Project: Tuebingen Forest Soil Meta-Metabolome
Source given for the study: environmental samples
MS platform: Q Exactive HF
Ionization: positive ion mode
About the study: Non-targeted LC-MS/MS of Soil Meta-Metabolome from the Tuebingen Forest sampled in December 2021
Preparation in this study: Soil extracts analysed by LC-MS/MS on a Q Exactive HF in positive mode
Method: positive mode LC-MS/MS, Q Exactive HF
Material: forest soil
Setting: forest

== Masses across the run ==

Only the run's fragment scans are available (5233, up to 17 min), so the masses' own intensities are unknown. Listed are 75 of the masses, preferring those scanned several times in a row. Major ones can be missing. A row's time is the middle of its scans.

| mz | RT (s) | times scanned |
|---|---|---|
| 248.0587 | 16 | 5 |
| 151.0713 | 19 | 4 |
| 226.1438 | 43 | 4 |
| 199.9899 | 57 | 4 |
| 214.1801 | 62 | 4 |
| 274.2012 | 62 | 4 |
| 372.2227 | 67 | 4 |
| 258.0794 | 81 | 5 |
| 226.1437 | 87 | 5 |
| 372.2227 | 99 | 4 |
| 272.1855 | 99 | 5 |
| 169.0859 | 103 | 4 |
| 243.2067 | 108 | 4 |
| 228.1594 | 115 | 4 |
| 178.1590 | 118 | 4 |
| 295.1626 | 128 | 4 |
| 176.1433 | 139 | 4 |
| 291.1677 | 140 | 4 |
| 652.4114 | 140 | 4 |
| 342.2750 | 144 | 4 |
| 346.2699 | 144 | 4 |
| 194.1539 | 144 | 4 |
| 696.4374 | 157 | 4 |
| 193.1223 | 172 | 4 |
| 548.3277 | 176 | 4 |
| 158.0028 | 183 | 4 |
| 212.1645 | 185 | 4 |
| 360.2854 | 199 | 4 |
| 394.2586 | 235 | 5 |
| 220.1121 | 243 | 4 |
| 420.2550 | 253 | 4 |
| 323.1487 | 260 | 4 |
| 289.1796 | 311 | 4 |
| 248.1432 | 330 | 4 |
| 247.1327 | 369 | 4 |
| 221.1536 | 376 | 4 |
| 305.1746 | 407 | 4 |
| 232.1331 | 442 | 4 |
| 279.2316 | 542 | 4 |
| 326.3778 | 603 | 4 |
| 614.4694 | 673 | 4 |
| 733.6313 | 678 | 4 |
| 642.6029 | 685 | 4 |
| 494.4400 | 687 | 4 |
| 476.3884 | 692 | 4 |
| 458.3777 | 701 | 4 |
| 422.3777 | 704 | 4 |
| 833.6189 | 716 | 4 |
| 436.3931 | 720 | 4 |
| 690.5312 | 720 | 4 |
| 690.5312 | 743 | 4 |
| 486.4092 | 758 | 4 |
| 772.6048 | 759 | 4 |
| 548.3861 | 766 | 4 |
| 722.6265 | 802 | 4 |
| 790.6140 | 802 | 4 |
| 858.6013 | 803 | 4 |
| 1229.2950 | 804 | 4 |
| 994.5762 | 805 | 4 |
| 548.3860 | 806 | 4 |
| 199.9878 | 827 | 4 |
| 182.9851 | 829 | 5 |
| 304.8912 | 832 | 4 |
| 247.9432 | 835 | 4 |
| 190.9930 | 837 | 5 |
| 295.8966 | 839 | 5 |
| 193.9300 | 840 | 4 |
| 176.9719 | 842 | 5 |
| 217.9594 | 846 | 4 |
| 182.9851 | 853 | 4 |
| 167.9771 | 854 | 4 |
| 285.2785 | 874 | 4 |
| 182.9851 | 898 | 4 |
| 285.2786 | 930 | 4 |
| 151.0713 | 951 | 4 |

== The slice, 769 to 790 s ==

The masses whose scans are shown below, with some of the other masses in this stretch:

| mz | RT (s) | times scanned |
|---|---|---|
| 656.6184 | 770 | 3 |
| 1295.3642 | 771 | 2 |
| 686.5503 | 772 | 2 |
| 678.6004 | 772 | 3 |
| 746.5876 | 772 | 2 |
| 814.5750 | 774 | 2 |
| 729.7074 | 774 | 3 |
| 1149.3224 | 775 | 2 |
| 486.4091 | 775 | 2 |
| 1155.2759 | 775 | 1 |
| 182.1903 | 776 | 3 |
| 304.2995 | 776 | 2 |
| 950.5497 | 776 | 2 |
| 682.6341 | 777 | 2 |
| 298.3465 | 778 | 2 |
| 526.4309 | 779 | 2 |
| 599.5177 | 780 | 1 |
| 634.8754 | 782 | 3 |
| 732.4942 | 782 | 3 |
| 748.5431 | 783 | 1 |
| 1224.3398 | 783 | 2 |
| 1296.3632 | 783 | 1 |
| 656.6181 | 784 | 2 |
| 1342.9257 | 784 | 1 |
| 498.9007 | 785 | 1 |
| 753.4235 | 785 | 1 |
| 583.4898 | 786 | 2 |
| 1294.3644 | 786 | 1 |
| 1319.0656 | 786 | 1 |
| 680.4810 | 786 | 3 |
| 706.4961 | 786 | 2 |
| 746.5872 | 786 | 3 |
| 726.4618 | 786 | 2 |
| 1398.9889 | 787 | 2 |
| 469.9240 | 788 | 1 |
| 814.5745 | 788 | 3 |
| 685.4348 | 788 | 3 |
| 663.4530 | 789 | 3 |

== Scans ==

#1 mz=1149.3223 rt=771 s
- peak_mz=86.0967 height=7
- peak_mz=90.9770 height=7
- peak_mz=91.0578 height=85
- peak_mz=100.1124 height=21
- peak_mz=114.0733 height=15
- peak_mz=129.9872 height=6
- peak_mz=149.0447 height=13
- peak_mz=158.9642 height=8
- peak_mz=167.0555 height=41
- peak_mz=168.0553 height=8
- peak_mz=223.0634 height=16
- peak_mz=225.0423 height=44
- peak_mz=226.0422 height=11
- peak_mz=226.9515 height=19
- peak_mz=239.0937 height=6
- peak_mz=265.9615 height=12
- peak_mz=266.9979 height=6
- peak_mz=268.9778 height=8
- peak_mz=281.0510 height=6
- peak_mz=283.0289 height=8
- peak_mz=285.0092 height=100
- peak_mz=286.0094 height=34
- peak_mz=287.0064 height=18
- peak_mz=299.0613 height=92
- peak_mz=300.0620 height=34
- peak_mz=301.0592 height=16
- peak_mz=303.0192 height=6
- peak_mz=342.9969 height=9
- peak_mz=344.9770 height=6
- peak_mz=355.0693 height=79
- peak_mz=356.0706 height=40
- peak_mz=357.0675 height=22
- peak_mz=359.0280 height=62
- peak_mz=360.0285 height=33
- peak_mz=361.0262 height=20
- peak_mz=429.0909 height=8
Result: Reads as siloxane background ion. (p = 0.95)

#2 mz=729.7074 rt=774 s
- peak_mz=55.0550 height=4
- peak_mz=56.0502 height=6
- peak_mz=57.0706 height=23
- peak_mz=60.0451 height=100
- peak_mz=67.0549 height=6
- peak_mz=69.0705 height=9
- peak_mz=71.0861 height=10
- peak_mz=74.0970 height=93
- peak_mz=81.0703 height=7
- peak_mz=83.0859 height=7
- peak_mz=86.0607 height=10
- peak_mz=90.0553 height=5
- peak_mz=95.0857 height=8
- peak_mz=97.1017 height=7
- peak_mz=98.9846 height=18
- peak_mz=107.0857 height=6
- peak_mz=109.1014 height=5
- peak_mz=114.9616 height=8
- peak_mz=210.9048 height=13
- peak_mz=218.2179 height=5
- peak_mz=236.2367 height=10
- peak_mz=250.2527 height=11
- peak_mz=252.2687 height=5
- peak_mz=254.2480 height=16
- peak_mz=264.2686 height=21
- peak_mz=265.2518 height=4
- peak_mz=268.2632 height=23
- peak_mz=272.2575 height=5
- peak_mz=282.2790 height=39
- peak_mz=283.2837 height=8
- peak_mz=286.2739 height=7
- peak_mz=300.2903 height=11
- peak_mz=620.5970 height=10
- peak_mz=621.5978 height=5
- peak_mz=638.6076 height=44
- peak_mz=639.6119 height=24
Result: Best ion formula, uncertain: C44H93N2O5+. Another ion of the same compound would help confirm this. (p = 0.85).
Peaks: 55.0550: C4H7+; 56.0502: C3H6N+; 57.0706: C4H9+; 60.0451: C2H6NO+; 67.0549: C5H7+; 69.0705: C5H9+; 71.0861: C5H11+; 74.0970: C4H12N+; 81.0703: C6H9+; 83.0859: C6H11+; 86.0607: C4H8NO+; 90.0553: C3H8NO2+; 95.0857: C7H11+; 97.1017: C7H13+; 107.0857: C8H11+; 109.1014: C8H13+; 236.2367: C16H30N+; 250.2527: C17H32N+; 252.2687: C17H34N+; 254.2480: C16H32NO+; 264.2686: C18H34N+; 268.2632: C17H34NO+; 282.2790: C18H36NO+; 286.2739: C17H36NO2+; 300.2903: C18H38NO2+

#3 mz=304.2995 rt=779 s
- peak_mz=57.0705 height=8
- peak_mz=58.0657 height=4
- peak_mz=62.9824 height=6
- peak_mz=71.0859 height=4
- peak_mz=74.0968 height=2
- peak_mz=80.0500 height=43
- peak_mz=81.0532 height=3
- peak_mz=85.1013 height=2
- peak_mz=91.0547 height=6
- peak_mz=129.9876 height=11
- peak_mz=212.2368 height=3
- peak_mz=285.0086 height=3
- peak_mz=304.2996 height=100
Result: [M]+ of C21H38N: Cetylpyridinium, CCCCCCCCCCCCCCCC[n+]1ccccc1, or an isomer much like it. (p = 0.92). Class: Pyridines and derivatives.
Peaks: 57.0705: C4H9+; 58.0657: C3H8N+; 71.0859: C5H11+; 74.0968: C4H12N+; 80.0500: C5H6N+; 85.1013: C6H13+; 91.0547: C7H7+; 212.2368: C14H30N+ (C7H8 lost); 304.2996: precursor

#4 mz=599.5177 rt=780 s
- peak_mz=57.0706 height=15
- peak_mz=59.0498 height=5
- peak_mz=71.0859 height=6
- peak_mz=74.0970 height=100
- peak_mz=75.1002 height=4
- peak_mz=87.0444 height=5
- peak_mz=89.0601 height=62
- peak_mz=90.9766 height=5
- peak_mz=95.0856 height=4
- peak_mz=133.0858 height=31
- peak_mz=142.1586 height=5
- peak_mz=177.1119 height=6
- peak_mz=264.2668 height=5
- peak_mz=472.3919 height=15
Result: Low-mass fragments fit 89.0601 C4H9O2+, 74.0970 C4H12N+, 71.0859 C5H11+. Commonly read as 89.0601 (polyethylene glycol unit), though other structures fit. Formula: undetermined. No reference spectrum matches.

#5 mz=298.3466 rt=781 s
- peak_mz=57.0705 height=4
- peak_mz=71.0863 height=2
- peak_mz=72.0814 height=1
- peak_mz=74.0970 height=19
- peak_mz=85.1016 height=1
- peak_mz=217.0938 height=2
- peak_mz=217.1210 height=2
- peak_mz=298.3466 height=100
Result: Composition C20H44N+; not identified further. (p = 1.00).
Peaks: 57.0705: C4H9+; 71.0863: C5H11+; 72.0814: C4H10N+; 74.0970: C4H12N+; 85.1016: C6H13+; 298.3466: precursor

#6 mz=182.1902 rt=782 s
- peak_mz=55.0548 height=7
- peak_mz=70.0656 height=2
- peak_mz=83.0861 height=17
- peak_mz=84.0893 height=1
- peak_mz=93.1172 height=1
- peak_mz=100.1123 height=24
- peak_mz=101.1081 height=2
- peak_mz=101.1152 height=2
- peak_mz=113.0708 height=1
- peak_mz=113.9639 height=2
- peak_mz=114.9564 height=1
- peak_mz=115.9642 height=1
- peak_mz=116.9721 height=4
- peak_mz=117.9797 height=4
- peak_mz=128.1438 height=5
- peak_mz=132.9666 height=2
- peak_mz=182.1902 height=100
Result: Composition C12H24N+; not identified further. (p = 1.00). Class: Organonitrogen compounds.
Peaks: 55.0548: C4H7+ (C8H17N lost); 70.0656: C4H8N+ (C8H16 lost); 83.0861: C6H11+ (C6H13N lost); 100.1123: C6H14N+ (C6H10 lost); 128.1438: C8H18N+ (C4H6 lost); 182.1902: precursor

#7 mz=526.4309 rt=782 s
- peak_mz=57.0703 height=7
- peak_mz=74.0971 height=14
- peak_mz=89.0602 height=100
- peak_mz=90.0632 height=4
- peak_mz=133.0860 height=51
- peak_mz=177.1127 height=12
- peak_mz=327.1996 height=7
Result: C27H60NO8+; most likely C27H56O8 as [M+NH4]+. No structure assigned. (p = 0.94). Class: Organooxygen compounds.
Candidates for C27H56O8 [M+NH4]+, with the chance of each: CCCCCCCCCCCCCOCCOCCOCCOCCOCCOCCOCCO, p=0.19; CCCCCCCCCCCC(C)OCCOCCOCCOCCOCCOCCOCCO (in silico), p=0.10; other, p=0.71
Peaks: 57.0703: C4H9+

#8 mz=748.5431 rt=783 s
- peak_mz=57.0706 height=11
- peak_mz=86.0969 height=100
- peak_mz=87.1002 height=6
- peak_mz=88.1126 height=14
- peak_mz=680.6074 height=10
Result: Low-mass fragments fit 88.1126 C5H14N+, 86.0969 C5H12N+. Commonly read as 86.0969 (leucine or isoleucine immonium), though other structures fit. Formula candidates: C47H75NO4P+, score 0.09. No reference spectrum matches.

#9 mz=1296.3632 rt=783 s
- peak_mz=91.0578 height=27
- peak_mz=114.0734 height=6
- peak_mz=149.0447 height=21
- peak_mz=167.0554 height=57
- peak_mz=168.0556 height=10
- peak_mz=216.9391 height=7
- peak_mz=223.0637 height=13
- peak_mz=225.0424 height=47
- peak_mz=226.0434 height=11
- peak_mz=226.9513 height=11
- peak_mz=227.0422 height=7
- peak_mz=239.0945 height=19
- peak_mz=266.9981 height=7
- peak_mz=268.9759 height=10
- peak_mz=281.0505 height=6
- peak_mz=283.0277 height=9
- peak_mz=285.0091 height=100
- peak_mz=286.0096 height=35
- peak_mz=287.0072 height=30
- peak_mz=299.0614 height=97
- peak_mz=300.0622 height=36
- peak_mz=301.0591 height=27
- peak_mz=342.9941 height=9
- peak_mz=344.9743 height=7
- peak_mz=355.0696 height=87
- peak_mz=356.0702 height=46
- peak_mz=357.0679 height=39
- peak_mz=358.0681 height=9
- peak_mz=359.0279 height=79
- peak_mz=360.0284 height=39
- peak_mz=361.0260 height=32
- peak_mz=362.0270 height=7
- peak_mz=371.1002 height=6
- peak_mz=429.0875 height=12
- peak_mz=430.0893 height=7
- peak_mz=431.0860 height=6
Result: Reads as siloxane background ion. (p = 0.95)

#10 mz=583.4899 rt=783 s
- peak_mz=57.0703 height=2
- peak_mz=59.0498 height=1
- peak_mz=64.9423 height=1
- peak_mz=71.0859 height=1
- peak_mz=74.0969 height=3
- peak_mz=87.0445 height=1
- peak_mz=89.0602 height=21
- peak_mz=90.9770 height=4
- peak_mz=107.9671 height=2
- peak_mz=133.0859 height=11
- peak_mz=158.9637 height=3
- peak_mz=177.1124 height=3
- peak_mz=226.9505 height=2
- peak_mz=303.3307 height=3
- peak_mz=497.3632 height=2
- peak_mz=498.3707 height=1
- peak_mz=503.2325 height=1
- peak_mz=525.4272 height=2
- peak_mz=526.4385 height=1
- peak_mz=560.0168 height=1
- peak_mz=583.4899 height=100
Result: Low-mass fragments fit 89.0602 C4H9O2+, 74.0969 C4H12N+, 71.0859 C5H11+, 57.0703 C4H9+. Commonly read as 89.0602 (polyethylene glycol unit), though other structures fit. Formula: undetermined. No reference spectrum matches.

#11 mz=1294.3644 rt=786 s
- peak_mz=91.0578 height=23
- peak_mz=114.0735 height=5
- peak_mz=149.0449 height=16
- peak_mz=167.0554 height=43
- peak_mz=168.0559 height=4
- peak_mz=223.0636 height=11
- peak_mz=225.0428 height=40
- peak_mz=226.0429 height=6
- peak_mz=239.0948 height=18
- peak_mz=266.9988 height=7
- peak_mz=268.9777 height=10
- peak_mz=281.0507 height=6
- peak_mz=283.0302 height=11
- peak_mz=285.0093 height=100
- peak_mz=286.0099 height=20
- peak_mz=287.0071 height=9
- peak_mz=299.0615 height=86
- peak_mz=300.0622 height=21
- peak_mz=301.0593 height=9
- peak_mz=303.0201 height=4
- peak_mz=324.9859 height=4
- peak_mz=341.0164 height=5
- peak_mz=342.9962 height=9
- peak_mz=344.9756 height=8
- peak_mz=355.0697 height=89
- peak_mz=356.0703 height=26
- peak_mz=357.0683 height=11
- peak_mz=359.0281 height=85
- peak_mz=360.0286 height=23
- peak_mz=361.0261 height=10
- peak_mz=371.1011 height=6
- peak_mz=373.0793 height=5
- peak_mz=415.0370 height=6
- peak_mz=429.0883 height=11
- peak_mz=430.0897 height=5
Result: Reads as siloxane background ion. (p = 0.95)

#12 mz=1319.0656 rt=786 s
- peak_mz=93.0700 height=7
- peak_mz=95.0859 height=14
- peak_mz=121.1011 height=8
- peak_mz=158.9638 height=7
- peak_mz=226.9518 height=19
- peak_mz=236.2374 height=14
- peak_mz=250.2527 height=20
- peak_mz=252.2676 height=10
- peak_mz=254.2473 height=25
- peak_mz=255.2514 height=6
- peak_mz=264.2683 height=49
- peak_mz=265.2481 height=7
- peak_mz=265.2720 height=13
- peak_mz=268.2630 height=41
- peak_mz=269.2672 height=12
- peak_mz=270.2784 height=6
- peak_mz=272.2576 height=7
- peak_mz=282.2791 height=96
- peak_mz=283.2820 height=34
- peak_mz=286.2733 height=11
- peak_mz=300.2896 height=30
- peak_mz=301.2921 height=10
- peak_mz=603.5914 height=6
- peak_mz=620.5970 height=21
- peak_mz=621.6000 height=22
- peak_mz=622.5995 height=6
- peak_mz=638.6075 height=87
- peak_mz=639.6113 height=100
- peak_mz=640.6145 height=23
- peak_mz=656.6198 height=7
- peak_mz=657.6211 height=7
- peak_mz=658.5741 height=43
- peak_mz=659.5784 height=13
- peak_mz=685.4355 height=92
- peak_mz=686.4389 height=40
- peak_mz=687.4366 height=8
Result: Low-mass fragments fit 95.0859 C7H11+, 93.0700 C7H9+. Formula: undetermined. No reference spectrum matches.

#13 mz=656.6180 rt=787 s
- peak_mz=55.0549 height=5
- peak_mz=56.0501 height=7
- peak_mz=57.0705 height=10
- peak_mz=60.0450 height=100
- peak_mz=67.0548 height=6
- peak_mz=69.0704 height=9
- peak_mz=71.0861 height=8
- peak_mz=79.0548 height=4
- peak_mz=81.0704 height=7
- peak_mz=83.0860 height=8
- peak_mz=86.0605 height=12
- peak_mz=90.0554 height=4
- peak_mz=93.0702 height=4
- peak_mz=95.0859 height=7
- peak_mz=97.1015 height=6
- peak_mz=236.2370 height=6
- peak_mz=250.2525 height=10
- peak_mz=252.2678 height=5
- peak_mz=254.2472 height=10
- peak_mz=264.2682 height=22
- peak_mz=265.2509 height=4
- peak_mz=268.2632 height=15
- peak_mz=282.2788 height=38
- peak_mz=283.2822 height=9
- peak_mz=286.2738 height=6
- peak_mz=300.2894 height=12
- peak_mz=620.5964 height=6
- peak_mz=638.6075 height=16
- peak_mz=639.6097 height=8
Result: A weak lead: Cer 40:0;O4, C40H81NO5, [M+H]+. (p = 0.57).
Peaks: 55.0549: C4H7+; 56.0501: C3H6N+; 57.0705: C4H9+; 60.0450: C2H6NO+; 67.0548: C5H7+; 69.0704: C5H9+; 71.0861: C5H11+; 79.0548: C6H7+; 81.0704: C6H9+; 83.0860: C6H11+; 86.0605: C4H8NO+; 90.0554: C3H8NO2+; 93.0702: C7H9+; 95.0859: C7H11+; 97.1015: C7H13+; 236.2370: C16H30N+; 250.2525: C17H32N+; 254.2472: C16H32NO+; 264.2682: C18H34N+; 268.2632: C17H34NO+; 282.2788: C18H36NO+; 286.2738: C17H36NO2+; 300.2894: C18H38NO2+; 638.6075: C40H80NO4+ (H2O lost)

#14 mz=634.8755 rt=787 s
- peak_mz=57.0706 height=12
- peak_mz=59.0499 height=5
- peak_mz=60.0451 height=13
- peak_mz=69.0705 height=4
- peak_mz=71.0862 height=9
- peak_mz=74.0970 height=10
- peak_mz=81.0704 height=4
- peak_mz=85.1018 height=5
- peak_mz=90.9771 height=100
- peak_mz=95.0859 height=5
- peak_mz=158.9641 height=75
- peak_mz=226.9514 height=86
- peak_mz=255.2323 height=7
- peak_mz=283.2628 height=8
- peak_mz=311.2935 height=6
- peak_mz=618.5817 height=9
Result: Reads as salt cluster ion. A better scan would help confirm this. (p = 0.78)

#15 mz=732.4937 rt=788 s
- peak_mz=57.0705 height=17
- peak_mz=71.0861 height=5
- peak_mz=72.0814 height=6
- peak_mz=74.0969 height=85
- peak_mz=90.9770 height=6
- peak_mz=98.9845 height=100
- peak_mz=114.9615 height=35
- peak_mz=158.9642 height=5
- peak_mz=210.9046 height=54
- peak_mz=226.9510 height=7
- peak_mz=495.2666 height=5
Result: Low-mass fragments fit 74.0969 C4H12N+, 71.0861 C5H11+. Formula: undetermined. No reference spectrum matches.

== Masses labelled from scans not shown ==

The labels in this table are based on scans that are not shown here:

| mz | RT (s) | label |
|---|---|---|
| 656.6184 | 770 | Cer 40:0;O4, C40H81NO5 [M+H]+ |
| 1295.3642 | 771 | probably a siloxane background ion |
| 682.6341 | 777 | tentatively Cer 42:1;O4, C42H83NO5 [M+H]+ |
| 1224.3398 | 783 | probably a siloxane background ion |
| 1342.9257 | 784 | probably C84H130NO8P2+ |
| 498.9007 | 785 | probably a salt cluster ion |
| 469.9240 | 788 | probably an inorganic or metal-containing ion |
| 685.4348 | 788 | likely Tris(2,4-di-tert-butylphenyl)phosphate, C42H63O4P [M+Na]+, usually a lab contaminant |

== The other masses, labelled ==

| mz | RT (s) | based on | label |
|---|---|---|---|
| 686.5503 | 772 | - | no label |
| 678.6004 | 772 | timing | probably [M+Na]+ of the molecule that gives 656.6184 (Cer 40:0;O4) |
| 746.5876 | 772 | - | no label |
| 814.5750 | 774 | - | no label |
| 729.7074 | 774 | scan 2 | tentatively C44H93N2O5+ |
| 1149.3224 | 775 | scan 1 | probably a siloxane background ion |
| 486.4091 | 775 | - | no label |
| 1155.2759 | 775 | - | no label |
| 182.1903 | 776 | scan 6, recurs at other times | C12H24N+ (perhaps background, or a peak's tail) |
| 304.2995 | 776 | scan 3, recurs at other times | Cetylpyridinium or an isomer, C21H38N [M]+, usually a lab contaminant (perhaps background, or a peak's tail) |
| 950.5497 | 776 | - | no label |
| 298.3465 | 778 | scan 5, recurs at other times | C20H44N+ (perhaps background, or a peak's tail) |
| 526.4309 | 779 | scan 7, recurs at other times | probably C27H56O8 [M+NH4]+ (perhaps background, or a peak's tail) |
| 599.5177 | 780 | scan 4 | no label |
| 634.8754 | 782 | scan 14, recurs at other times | probably a salt cluster ion (perhaps background, or a peak's tail) |
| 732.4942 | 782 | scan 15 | no label |
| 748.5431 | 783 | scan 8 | no label |
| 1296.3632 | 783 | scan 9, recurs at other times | probably a siloxane background ion (perhaps background, or a peak's tail) |
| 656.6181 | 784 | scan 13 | tentatively Cer 40:0;O4, C40H81NO5 [M+H]+ |
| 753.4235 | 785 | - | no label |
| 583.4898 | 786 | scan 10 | no label |
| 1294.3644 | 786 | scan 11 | probably a siloxane background ion |
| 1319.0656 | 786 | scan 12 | no label |
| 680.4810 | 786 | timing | probably [M+NH4]+ of the molecule that gives 685.4348 (likely Tris(2,4-di-tert-butylphenyl)phosphate), usually a lab contaminant |
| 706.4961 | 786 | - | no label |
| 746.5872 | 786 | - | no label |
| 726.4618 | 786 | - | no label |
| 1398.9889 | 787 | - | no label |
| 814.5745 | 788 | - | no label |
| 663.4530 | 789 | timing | probably [M+H]+ of the molecule that gives 685.4348 (likely Tris(2,4-di-tert-butylphenyl)phosphate), usually a lab contaminant |

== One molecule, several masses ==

- At 770 s, 2 masses probably come from one molecule, Cer 40:0;O4 (C40H81NO5): 656.6184 [M+H]+ and 678.6004 [M+Na]+.
- At 788 s, 3 masses probably come from one molecule, likely Tris(2,4-di-tert-butylphenyl)phosphate (C42H63O4P), usually a lab contaminant: 685.4348 [M+Na]+, 663.4530 [M+H]+ and 680.4810 [M+NH4]+.